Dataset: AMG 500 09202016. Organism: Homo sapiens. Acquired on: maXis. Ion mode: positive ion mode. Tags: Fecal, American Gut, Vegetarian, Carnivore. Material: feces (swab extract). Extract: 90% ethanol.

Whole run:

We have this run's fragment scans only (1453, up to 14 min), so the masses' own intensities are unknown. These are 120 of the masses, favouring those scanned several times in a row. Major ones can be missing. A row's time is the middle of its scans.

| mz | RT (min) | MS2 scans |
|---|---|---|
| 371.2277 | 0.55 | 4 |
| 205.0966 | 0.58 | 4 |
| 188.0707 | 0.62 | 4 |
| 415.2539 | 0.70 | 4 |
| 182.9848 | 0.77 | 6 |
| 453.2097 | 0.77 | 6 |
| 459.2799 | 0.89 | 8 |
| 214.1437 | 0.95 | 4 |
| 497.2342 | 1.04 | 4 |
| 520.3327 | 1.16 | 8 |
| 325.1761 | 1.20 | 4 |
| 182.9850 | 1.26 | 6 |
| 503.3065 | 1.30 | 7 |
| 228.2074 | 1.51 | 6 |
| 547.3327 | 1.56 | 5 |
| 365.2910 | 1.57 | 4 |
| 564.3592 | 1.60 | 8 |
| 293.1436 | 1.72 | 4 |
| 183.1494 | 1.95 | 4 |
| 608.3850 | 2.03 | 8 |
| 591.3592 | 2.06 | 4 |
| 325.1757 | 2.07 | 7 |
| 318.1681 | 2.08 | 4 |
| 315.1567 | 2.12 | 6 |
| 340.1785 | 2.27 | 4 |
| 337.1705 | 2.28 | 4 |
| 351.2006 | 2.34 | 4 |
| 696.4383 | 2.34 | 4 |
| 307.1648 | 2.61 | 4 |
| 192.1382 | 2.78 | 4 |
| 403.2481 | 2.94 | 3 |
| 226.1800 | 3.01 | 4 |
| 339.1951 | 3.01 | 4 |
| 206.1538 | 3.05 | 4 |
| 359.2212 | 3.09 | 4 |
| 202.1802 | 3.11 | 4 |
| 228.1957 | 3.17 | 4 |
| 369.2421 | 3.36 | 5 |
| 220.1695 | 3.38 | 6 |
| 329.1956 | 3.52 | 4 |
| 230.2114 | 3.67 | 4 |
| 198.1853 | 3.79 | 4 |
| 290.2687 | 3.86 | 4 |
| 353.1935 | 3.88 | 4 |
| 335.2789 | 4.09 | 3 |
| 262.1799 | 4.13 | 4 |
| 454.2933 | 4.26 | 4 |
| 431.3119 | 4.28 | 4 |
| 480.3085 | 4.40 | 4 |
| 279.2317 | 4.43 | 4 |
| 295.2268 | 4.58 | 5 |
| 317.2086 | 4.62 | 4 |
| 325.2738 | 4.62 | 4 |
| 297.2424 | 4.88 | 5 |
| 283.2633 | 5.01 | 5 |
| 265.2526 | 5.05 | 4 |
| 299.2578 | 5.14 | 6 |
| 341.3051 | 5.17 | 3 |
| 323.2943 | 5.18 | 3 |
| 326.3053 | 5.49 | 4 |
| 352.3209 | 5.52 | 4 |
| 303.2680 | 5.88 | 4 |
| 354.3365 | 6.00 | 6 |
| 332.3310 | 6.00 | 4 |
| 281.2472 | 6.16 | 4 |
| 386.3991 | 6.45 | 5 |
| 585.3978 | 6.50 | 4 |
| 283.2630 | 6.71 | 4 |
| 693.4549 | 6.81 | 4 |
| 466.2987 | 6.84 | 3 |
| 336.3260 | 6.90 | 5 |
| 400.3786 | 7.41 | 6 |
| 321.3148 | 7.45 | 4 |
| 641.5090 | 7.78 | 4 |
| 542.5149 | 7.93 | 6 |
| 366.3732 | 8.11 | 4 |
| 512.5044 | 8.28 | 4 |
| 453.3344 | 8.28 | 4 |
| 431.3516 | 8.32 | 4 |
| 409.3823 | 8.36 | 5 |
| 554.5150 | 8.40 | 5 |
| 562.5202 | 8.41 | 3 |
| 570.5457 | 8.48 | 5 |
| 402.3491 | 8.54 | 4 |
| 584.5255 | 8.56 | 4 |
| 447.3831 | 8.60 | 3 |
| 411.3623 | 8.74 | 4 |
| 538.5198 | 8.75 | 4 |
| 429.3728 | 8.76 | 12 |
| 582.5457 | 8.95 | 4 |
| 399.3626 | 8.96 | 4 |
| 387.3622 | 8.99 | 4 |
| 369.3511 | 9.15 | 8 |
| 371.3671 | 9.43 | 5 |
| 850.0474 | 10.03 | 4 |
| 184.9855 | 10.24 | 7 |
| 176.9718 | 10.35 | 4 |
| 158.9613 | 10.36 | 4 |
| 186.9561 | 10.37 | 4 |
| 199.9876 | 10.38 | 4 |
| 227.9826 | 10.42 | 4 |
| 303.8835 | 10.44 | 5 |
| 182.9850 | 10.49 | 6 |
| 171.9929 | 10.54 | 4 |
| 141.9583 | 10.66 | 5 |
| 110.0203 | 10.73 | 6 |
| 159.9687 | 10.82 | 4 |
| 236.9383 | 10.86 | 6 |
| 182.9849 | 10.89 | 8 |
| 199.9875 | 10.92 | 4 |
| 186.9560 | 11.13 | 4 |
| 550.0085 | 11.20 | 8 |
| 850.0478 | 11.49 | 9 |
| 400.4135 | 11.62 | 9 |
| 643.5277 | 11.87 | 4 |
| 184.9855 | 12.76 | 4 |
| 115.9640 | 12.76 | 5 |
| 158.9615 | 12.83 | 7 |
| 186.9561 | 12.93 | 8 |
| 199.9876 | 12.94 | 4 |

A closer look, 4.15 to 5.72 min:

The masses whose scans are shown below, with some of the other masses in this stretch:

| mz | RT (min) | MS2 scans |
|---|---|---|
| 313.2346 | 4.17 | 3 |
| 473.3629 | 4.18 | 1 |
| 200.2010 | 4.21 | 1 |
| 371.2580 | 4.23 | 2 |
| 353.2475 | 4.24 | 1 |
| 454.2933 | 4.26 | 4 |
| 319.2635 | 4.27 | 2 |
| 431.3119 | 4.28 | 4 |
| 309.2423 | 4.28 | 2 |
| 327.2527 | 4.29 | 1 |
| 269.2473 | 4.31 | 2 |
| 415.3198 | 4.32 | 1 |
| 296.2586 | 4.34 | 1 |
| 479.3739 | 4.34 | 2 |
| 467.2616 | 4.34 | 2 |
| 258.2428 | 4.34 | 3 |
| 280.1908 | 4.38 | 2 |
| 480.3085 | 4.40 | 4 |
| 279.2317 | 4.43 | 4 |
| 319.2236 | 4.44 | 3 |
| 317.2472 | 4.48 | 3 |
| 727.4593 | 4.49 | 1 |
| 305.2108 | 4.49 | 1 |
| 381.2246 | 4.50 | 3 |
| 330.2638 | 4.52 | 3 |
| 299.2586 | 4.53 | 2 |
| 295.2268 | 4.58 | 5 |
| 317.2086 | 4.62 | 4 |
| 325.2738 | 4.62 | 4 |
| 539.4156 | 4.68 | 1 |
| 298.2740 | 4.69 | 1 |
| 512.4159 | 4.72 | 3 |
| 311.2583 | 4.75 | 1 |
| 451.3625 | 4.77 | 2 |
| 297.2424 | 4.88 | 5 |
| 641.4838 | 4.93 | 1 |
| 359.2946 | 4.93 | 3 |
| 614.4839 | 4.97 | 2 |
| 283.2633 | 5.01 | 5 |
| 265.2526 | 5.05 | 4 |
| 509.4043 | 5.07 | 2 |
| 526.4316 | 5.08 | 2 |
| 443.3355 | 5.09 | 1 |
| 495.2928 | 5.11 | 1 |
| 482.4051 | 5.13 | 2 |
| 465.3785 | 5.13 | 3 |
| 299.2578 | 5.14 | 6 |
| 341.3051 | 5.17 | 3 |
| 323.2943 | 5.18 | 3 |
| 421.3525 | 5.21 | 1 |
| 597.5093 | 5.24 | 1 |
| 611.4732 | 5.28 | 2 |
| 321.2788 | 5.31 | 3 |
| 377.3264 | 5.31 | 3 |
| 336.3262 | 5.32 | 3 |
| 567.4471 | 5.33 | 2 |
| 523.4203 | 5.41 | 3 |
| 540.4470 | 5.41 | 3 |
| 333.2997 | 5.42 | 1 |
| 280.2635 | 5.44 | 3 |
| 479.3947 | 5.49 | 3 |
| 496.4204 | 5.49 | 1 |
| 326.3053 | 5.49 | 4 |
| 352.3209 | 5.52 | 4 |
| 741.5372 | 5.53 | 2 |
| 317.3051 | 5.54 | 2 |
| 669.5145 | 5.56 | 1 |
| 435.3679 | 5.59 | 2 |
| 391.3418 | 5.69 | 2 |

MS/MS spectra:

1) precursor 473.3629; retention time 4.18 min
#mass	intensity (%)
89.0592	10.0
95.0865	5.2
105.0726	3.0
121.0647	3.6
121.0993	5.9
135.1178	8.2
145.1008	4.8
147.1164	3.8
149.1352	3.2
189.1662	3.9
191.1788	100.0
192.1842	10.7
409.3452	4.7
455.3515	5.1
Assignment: C30H49O4+; most likely C30H48O4 as [M+H]+. No structure assigned. Confidence 0.94. Class: Prenol lipids.
Assigned peaks:
455.3515 = C30H47O3+
409.3452 = C29H45O+
191.1788 = C14H23+
145.1008 = C11H13+
135.1178 = C10H15+
95.0865 = C7H11+

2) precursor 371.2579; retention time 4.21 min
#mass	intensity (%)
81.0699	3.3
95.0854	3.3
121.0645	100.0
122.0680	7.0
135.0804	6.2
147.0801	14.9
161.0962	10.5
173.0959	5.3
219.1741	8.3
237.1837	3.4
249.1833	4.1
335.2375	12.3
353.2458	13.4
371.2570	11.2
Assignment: Tentatively 3-Oxochola-1,4-dien-24-oic Acid, CC(CCC(=O)O)C1CCC2C3CCC4=CC(=O)C=CC4(C)C3CCC12C (C24H34O3, [M+H]+). Confidence 0.63. Class: Steroids and steroid derivatives.
Assigned peaks:
371.2570 = precursor
335.2375 = C24H31O+
219.1741 = C15H23O+
173.0959 = C12H13O+
161.0962 = C11H13O+
147.0801 = C10H11O+
135.0804 = C9H11O+
121.0645 = C8H9O+
Chance of each structure for C24H34O3 [M+H]+:
3-Oxochola-1,4-dien-24-oic Acid, CC(CCC(=O)O)C1CCC2C3CCC4=CC(=O)C=CC4(C)C3CCC12C: 0.63
none of these: 0.37

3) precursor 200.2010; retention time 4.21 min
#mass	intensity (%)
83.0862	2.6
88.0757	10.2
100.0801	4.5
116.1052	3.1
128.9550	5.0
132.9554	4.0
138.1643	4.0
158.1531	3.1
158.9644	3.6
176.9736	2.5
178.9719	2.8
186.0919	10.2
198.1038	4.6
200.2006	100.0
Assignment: C12H26NO+; most likely C12H25NO as [M+H]+. No structure assigned.

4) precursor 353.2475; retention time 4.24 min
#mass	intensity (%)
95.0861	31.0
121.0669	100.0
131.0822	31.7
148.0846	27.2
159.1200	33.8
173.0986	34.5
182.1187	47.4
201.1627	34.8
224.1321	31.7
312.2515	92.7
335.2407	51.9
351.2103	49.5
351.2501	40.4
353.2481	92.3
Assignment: Tentative composition C24H33O2+. Some main peaks are unassigned, so the spectrum may be mixed.

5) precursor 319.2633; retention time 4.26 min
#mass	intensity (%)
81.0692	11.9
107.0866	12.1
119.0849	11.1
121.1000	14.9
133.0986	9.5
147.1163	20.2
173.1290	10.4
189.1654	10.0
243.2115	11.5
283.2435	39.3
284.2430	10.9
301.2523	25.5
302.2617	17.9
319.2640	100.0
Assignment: Ion formula C21H35O2+; adduct and structure open.

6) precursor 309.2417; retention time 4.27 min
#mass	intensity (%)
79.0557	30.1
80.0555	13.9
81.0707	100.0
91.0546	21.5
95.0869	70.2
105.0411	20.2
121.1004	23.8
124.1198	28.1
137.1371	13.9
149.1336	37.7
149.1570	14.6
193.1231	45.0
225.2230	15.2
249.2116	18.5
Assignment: Ion formula C19H33O3+; adduct and structure open.

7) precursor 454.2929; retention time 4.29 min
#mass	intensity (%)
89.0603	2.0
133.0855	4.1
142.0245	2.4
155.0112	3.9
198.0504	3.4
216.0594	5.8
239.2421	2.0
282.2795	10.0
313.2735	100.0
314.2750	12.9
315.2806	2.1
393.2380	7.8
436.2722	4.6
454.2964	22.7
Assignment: Level 3: LPE 16:0 | C21H44NO7P | [M+H]+. The spectrum gives chain length, not branching or attachment site.
Assigned peaks:
454.2964 = precursor
313.2735 = C19H37O3+
282.2795 = C18H36NO+
133.0855 = C6H13O3+

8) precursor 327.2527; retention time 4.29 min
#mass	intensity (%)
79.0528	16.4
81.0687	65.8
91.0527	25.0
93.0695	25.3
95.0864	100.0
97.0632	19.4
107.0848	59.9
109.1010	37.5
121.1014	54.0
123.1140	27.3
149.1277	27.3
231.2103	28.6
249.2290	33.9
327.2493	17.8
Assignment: Ion formula C19H35O4+; adduct and structure open.

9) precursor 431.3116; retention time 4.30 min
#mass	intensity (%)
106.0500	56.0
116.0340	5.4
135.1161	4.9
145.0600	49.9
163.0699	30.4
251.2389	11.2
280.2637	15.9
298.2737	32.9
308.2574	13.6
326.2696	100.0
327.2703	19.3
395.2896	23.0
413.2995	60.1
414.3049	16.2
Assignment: C22H43N2O6+; most likely C22H42N2O6 as [M+H]+. No structure assigned. Confidence 0.99. Class: Carboxylic acids and derivatives.
Assigned peaks:
413.2995 = C22H41N2O5+
395.2896 = C22H39N2O4+
326.2696 = C19H36NO3+
308.2574 = C19H34NO2+
298.2737 = C18H36NO2+
280.2637 = C18H34NO+
145.0600 = C5H9N2O3+
135.1161 = C10H15+
116.0340 = C4H6NO3+
106.0500 = C3H8NO3+
Chance of each structure for C22H42N2O6 [M+H]+:
N-3-hydroxy-13-methyl-hexadecanoyl glycyl-serine, CC(C)CCCCCCCCCCCC(O)CC(=O)NCC(=O)NC(CO)C(=O)O: 0.46
CCCCCCCCCCCCCCC(O)CC(=O)NCC(=O)NC(CO)C(=O)O (in silico): 0.04
none of these: 0.50

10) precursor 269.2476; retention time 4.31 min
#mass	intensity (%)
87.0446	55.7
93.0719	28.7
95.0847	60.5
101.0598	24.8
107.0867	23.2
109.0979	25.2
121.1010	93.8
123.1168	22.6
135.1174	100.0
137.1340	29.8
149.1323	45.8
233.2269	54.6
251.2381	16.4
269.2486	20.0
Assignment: Ion formula C17H33O2+; adduct and structure open. Confidence 1.00.
Assigned peaks:
269.2486 = precursor
233.2269 = C17H29+
135.1174 = C10H15+
123.1168 = C9H15+
121.1010 = C9H13+
101.0598 = C5H9O2+
95.0847 = C7H11+
87.0446 = C4H7O2+

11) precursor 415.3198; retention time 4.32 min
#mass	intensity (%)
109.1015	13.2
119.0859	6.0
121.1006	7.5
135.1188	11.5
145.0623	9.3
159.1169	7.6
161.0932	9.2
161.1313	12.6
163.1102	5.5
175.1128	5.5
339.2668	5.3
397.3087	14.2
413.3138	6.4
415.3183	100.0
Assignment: Ion formula C27H43O3+; adduct and structure open.

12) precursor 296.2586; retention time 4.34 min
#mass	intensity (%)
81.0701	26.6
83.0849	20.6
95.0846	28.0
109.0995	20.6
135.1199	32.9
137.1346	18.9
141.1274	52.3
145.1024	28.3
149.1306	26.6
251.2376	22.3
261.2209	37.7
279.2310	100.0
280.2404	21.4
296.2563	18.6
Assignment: Ion formula C18H34NO2+; adduct and structure open. Confidence 0.97.
Assigned peaks:
296.2563 = precursor
279.2310 = C18H31O2+
261.2209 = C18H29O+
251.2376 = C17H31O+
141.1274 = C9H17O+
95.0846 = C7H11+
83.0849 = C6H11+
81.0701 = C6H9+

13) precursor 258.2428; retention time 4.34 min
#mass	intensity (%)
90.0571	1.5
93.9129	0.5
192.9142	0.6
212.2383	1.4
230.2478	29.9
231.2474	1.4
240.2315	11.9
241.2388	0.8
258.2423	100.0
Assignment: C15H32NO2+; most likely C15H31NO2 as [M+H]+. No structure assigned. Confidence 0.95.
Assigned peaks:
258.2423 = precursor
240.2315 = C15H30NO+
230.2478 = C14H32NO+
212.2383 = C14H30N+

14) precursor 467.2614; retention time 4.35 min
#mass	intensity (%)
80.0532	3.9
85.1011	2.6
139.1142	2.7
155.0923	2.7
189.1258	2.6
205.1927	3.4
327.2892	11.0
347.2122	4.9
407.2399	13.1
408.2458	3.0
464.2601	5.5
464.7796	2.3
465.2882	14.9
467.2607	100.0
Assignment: Tentative composition C23H40NaO8+.

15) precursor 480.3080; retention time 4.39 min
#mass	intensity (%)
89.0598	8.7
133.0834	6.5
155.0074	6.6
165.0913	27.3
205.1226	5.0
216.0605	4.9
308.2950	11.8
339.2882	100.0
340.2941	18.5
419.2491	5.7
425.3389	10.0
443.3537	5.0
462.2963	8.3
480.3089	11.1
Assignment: Lipid: LPE 18:1 (C23H46NO7P, [M+H]+).
Assigned peaks:
480.3089 = precursor
462.2963 = C23H45NO6P+
339.2882 = C21H39O3+
308.2950 = C20H38NO+
205.1226 = C13H17O2+
165.0913 = C10H13O2+
89.0598 = C4H9O2+

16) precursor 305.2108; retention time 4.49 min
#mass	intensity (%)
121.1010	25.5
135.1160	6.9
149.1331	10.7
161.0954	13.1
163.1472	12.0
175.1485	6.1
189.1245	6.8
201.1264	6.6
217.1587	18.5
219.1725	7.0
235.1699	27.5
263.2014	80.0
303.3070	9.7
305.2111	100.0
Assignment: Ion formula C19H29O3+; adduct and structure open. Confidence 0.99.
Assigned peaks:
305.2111 = precursor
263.2014 = C17H27O2+
235.1699 = C15H23O2+
217.1587 = C15H21O+
175.1485 = C13H19+
163.1472 = C12H19+
161.0954 = C11H13O+
149.1331 = C11H17+
135.1160 = C10H15+
121.1010 = C9H13+

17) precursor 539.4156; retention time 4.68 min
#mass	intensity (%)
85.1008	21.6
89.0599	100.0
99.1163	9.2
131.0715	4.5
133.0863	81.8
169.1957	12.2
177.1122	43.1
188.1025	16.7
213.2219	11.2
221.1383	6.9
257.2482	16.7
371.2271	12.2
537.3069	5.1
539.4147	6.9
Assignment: C28H59O9+; most likely C28H58O9 as [M+H]+. No structure assigned. Confidence 0.95. Class: Organooxygen compounds.
Assigned peaks:
539.4147 = precursor
371.2271 = C16H35O9+
257.2482 = C16H33O2+
221.1383 = C10H21O5+
213.2219 = C14H29O+
177.1122 = C8H17O4+
169.1957 = C12H25+
133.0863 = C6H13O3+
99.1163 = C7H15+
89.0599 = C4H9O2+
85.1008 = C6H13+
Chance of each structure for C28H58O9 [M+H]+:
Octaethylene glycol monododecyl ether, CCCCCCCCCCCCOCCOCCOCCOCCOCCOCCOCCOCCO: 0.50
none of these: 0.50

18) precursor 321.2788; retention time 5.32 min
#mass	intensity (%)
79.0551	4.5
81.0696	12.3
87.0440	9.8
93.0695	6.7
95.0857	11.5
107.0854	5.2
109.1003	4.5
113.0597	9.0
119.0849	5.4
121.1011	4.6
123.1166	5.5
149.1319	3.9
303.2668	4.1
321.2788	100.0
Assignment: Ion formula C21H37O2+; adduct and structure open. Confidence 1.00.
Assigned peaks:
321.2788 = precursor
149.1319 = C11H17+
123.1166 = C9H15+
121.1011 = C9H13+
119.0849 = C9H11+
113.0597 = C6H9O2+
109.1003 = C8H13+
107.0854 = C8H11+
95.0857 = C7H11+
93.0695 = C7H9+
87.0440 = C4H7O2+
81.0696 = C6H9+
79.0551 = C6H7+

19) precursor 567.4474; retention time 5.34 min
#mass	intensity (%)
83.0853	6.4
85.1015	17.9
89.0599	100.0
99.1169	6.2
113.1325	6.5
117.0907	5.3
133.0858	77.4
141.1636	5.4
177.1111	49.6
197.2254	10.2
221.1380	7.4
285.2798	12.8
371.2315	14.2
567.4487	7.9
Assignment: C30H63O9+; most likely C30H62O9 as [M+H]+. No structure assigned. Confidence 0.95. Class: Organooxygen compounds.
Assigned peaks:
567.4487 = precursor
285.2798 = C18H37O2+
221.1380 = C10H21O5+
197.2254 = C14H29+
141.1636 = C10H21+
133.0858 = C6H13O3+
117.0907 = C6H13O2+
113.1325 = C8H17+
99.1169 = C7H15+
89.0599 = C4H9O2+
85.1015 = C6H13+
83.0853 = C6H11+
Chance of each structure for C30H62O9 [M+H]+:
CCCCCCCCCCCCCCOCCOCCOCCOCCOCCOCCOCCOCCO: 0.49
none of these: 0.51

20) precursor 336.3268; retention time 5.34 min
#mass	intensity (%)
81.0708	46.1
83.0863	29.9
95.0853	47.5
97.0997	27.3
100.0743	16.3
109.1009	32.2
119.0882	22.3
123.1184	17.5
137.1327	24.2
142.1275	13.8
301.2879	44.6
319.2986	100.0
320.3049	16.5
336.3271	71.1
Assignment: Ion formula C22H42NO+; adduct and structure open. Confidence 0.95.
Assigned peaks:
336.3271 = precursor
319.2986 = C22H39O+
301.2879 = C22H37+
137.1327 = C10H17+
109.1009 = C8H13+
95.0853 = C7H11+
83.0863 = C6H11+
81.0708 = C6H9+

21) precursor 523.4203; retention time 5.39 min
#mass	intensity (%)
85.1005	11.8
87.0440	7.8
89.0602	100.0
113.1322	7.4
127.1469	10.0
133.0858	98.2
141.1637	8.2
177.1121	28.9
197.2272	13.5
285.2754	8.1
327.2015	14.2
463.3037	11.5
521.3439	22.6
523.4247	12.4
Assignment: C28H59O8+; most likely C28H58O8 as [M+H]+. No structure assigned. Confidence 0.95. Class: Organooxygen compounds.
Assigned peaks:
523.4247 = precursor
327.2015 = C14H31O8+
197.2272 = C14H29+
141.1637 = C10H21+
113.1322 = C8H17+
87.0440 = C4H7O2+
85.1005 = C6H13+
Chance of each structure for C28H58O8 [M+H]+:
CCCCCCCCCCCCCCOCCOCCOCCOCCOCCOCCOCCO: 0.37
none of these: 0.63

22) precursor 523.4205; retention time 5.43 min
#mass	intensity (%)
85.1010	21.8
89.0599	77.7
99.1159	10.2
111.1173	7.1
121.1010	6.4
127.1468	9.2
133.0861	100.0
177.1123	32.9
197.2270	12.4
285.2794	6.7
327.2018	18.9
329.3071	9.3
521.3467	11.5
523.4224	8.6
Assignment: C28H59O8+; most likely C28H58O8 as [M+H]+. No structure assigned. Confidence 0.93. Class: Organooxygen compounds.
Assigned peaks:
523.4224 = precursor
327.2018 = C14H31O8+
285.2794 = C18H37O2+
197.2270 = C14H29+
121.1010 = C9H13+
111.1173 = C8H15+
99.1159 = C7H15+
85.1010 = C6H13+
Chance of each structure for C28H58O8 [M+H]+:
CCCCCCCCCCCCCCOCCOCCOCCOCCOCCOCCOCCO: 0.45
none of these: 0.55

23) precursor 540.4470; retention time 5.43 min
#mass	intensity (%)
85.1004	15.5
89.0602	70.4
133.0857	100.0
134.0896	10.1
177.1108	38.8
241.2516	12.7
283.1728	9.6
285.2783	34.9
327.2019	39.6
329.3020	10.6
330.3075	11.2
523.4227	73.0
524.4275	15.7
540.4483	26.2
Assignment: Elutes with scan 21, and the two masses fit one molecule, C28H58O8, as [M+H]+ there and [M+NH4]+ here. That would make the ion C28H62NO8+.
Assigned peaks:
540.4483 = precursor
523.4227 = C28H59O8+
327.2019 = C14H31O8+
285.2783 = C18H37O2+
241.2516 = C16H33O+
85.1004 = C6H13+
Chance of each structure for C28H58O8 [M+NH4]+:
CCCCCCCCCCCCCCOCCOCCOCCOCCOCCOCCOCCO: 0.52
none of these: 0.48

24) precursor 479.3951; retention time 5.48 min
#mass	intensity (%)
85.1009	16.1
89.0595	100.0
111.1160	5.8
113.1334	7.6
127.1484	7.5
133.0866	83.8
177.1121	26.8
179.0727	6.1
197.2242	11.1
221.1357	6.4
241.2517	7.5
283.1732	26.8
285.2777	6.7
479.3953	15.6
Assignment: C26H55O7+; most likely C26H54O7 as [M+H]+. No structure assigned. Confidence 0.98. Class: Organooxygen compounds.
Assigned peaks:
479.3953 = precursor
285.2777 = C18H37O2+
241.2517 = C16H33O+
127.1484 = C9H19+
113.1334 = C8H17+
111.1160 = C8H15+
85.1009 = C6H13+
Chance of each structure for C26H54O7 [M+H]+:
3,6,9,12,15,18-Hexaoxadotriacontan-1-ol, CCCCCCCCCCCCCCOCCOCCOCCOCCOCCOCCO: 0.47
none of these: 0.53

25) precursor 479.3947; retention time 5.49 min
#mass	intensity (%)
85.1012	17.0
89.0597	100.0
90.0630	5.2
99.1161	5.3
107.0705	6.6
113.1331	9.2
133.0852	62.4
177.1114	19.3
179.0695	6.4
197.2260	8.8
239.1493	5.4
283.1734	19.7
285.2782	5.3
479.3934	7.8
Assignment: C26H55O7+; most likely C26H54O7 as [M+H]+. No structure assigned. Confidence 0.98. Class: Organooxygen compounds.
Assigned peaks:
479.3934 = precursor
285.2782 = C18H37O2+
239.1493 = C10H23O6+
197.2260 = C14H29+
113.1331 = C8H17+
107.0705 = C4H11O3+
99.1161 = C7H15+
85.1012 = C6H13+
Chance of each structure for C26H54O7 [M+H]+:
3,6,9,12,15,18-Hexaoxadotriacontan-1-ol, CCCCCCCCCCCCCCOCCOCCOCCOCCOCCOCCO: 0.47
none of these: 0.53

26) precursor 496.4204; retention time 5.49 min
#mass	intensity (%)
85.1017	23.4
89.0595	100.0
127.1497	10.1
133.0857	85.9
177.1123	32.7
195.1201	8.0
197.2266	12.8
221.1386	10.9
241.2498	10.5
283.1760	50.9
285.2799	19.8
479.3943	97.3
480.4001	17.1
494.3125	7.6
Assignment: Comes out with scan 24, and together they fit one molecule, C26H54O7, as [M+H]+ there and [M+NH4]+ here. [M+NH4]+ of C26H54O7; a weak lead is 3,6,9,12,15,18-Hexaoxadotriacontan-1-ol, CCCCCCCCCCCCCCOCCOCCOCCOCCOCCOCCO or something close to it. Confidence 0.65. Class: Organooxygen compounds.
Assigned peaks:
479.3943 = C26H55O7+
283.1760 = C12H27O7+
197.2266 = C14H29+
85.1017 = C6H13+

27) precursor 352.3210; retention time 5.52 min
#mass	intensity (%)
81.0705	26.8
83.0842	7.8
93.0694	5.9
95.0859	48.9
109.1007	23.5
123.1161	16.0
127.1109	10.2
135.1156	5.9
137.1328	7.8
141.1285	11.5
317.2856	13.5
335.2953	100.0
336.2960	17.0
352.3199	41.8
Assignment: Ion formula C22H42NO2+; adduct and structure open. Confidence 0.99.
Assigned peaks:
352.3199 = precursor
335.2953 = C22H39O2+
137.1328 = C10H17+
127.1109 = C8H15O+
123.1161 = C9H15+
109.1007 = C8H13+
95.0859 = C7H11+
93.0694 = C7H9+
81.0705 = C6H9+

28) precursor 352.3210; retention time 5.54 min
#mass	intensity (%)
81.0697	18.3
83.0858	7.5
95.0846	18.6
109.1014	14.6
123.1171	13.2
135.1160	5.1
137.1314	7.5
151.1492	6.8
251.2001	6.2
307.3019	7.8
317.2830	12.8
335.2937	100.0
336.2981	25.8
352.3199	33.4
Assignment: Ion formula C22H42NO2+; adduct and structure open. Confidence 0.99.
Assigned peaks:
352.3199 = precursor
335.2937 = C22H39O2+
317.2830 = C22H37O+
251.2001 = C16H27O2+
135.1160 = C10H15+
123.1171 = C9H15+
109.1014 = C8H13+
95.0846 = C7H11+
83.0858 = C6H11+
81.0697 = C6H9+

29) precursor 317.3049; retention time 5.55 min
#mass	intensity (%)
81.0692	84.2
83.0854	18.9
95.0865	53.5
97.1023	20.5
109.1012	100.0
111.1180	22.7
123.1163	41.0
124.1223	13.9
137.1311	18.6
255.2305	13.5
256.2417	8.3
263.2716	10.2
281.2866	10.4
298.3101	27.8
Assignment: Ion formula C19H41O3+; adduct and structure open. Another ion of the same compound would help confirm this. Confidence 0.90.
Assigned peaks:
123.1163 = C9H15+
109.1012 = C8H13+
95.0865 = C7H11+
83.0854 = C6H11+
81.0692 = C6H9+

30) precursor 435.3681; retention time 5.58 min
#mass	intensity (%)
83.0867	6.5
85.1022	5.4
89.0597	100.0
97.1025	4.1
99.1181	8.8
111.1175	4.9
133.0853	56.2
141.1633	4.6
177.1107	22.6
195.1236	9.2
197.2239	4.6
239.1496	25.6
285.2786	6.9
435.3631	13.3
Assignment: C24H51O6+; most likely C24H50O6 as [M+H]+. No structure assigned. Confidence 0.97. Class: Organooxygen compounds.
Assigned peaks:
435.3631 = precursor
285.2786 = C18H37O2+
239.1496 = C10H23O6+
195.1236 = C8H19O5+
141.1633 = C10H21+
111.1175 = C8H15+
Chance of each structure for C24H50O6 [M+H]+:
CCCCCCCCCCCCCCOCCOCCOCCOCCOCCO: 0.47
none of these: 0.53

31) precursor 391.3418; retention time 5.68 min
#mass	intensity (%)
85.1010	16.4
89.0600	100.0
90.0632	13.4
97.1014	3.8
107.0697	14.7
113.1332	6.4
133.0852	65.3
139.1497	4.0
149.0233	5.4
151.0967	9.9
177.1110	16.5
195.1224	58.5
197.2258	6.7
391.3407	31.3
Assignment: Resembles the [M+H]+ spectrum of 3,6,9,12-Tetraoxatetracosan-1-ol (CCCCCCCCCCCCOCCOCCOCCOCCO, m/z 363.3105); the precursor differs by +C2H4. (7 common, 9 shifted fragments) Ion C22H47O5+, neutral C22H46O5. The formula is firmer than the structure.
Assigned peaks:
391.3407 = precursor
197.2258 = C14H29+
195.1224 = C8H19O5+
151.0967 = C6H15O4+
113.1332 = C8H17+
107.0697 = C4H11O3+
97.1014 = C7H13+
85.1010 = C6H13+

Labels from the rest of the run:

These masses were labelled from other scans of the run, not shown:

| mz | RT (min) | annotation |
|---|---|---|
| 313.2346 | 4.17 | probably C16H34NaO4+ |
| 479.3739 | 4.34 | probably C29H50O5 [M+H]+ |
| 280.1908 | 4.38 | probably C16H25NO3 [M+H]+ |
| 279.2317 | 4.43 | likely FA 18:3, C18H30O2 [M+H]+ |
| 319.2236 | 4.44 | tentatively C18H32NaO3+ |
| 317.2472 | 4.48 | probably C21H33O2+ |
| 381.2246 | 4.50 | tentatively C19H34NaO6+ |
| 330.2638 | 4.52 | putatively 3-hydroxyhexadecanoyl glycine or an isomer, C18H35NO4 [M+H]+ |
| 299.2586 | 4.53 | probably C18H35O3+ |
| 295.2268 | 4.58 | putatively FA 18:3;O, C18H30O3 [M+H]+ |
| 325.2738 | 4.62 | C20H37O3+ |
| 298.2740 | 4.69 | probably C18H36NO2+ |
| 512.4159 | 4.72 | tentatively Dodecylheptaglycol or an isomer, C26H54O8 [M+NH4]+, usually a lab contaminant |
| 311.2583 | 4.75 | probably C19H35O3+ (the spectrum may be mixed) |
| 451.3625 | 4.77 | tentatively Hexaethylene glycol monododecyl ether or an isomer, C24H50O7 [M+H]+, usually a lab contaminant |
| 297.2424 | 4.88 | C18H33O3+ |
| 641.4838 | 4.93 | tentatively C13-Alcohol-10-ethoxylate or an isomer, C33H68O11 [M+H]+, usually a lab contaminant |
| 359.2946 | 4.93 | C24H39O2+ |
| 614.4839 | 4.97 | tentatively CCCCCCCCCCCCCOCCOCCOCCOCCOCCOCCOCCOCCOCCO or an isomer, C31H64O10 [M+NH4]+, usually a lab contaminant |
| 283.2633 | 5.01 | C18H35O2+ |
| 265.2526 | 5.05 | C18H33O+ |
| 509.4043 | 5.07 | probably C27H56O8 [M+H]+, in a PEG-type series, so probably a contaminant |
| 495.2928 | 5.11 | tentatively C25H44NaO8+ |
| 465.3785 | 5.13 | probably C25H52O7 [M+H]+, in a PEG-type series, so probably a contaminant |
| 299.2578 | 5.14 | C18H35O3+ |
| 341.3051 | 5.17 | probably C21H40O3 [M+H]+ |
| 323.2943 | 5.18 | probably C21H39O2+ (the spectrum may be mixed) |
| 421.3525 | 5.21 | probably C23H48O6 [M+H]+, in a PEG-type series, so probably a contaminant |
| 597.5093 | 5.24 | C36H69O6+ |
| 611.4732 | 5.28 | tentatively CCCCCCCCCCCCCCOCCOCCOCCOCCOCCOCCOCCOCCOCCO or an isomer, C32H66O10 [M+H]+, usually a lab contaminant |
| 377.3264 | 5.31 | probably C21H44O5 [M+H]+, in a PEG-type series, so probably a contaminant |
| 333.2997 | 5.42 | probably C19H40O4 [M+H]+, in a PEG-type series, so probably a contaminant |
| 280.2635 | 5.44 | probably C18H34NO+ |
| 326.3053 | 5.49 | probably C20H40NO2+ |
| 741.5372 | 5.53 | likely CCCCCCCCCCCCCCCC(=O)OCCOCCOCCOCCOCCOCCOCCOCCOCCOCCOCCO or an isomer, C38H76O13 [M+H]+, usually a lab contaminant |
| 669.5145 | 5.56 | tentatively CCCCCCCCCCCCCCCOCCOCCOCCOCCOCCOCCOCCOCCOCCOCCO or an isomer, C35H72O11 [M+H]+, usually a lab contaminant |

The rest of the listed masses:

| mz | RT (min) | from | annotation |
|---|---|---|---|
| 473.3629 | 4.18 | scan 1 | probably C30H48O4 [M+H]+ |
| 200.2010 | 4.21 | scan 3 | probably C12H25NO [M+H]+ |
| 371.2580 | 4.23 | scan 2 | tentatively 3-Oxochola-1,4-dien-24-oic Acid, C24H34O3 [M+H]+ |
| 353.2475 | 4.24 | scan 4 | tentatively C24H33O2+ (the spectrum may be mixed) |
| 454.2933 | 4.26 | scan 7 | LPE 16:0, C21H44NO7P [M+H]+ |
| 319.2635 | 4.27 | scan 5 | probably C21H35O2+ |
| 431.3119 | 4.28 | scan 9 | probably C22H42N2O6 [M+H]+ |
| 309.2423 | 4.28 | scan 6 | probably C19H33O3+ |
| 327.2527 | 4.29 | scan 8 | probably C19H35O4+ |
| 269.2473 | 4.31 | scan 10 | C17H33O2+ |
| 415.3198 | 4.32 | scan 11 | probably C27H43O3+ |
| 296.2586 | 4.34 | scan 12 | C18H34NO2+ |
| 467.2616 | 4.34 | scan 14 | tentatively C23H40NaO8+ |
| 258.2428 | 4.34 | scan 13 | probably C15H31NO2 [M+H]+ |
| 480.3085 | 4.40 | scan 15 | LPE 18:1, C23H46NO7P [M+H]+ |
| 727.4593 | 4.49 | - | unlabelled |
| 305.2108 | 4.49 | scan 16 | C19H29O3+ |
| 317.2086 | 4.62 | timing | probably [M+Na]+ of the molecule that gives 295.2268 (putatively FA 18:3;O) |
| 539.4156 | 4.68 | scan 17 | probably C28H58O9 [M+H]+ |
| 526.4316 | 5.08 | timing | probably [M+NH4]+ of the molecule that gives 509.4043 (C27H56O8), in a PEG-type series, so probably a contaminant |
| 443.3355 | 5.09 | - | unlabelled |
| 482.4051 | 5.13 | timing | probably [M+NH4]+ of the molecule that gives 465.3785 (C25H52O7), in a PEG-type series, so probably a contaminant |
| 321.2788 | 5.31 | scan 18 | C21H37O2+ |
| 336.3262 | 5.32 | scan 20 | C22H42NO+ |
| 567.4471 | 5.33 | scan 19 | probably C30H62O9 [M+H]+, in a PEG-type series, so probably a contaminant |
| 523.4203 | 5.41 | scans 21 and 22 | probably C28H58O8 [M+H]+, in a PEG-type series, so probably a contaminant |
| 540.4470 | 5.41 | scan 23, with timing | probably [M+NH4]+ of the molecule that gives 523.4203 (C28H58O8), in a PEG-type series, so probably a contaminant |
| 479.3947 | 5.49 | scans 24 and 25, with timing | probably [M+H]+ of the molecule that gives 496.4204 (tentatively 3,6,9,12,15,18-Hexaoxadotriacontan-1-ol or an isomer), usually a lab contaminant |
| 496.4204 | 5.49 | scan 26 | tentatively 3,6,9,12,15,18-Hexaoxadotriacontan-1-ol or an isomer, C26H54O7 [M+NH4]+, usually a lab contaminant |
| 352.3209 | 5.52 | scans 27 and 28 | C22H42NO2+ |
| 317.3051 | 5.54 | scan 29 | probably C19H41O3+ |
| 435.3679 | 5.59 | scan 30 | probably C24H50O6 [M+H]+, in a PEG-type series, so probably a contaminant |
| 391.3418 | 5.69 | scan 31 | probably C22H46O5 [M+H]+, in a PEG-type series, so probably a contaminant |

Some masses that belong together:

- At 4.58 min, 2 masses probably come from one molecule, putatively FA 18:3;O (C18H30O3): 295.2268 [M+H]+ and 317.2086 [M+Na]+.
- At 5.07 min, 2 masses probably come from one molecule, C27H56O8, in a PEG-type series, so probably a contaminant: 509.4043 [M+H]+ and 526.4316 [M+NH4]+.
- At 5.13 min, 2 masses probably come from one molecule, C25H52O7, in a PEG-type series, so probably a contaminant: 465.3785 [M+H]+ and 482.4051 [M+NH4]+.
- At 5.41 min, 2 masses probably come from one molecule, C28H58O8, in a PEG-type series, so probably a contaminant: 523.4203 [M+H]+ and 540.4470 [M+NH4]+.
- At 5.49 min, 2 masses probably come from one molecule, tentatively 3,6,9,12,15,18-Hexaoxadotriacontan-1-ol or an isomer (C26H54O7), usually a lab contaminant: 496.4204 [M+NH4]+ and 479.3947 [M+H]+.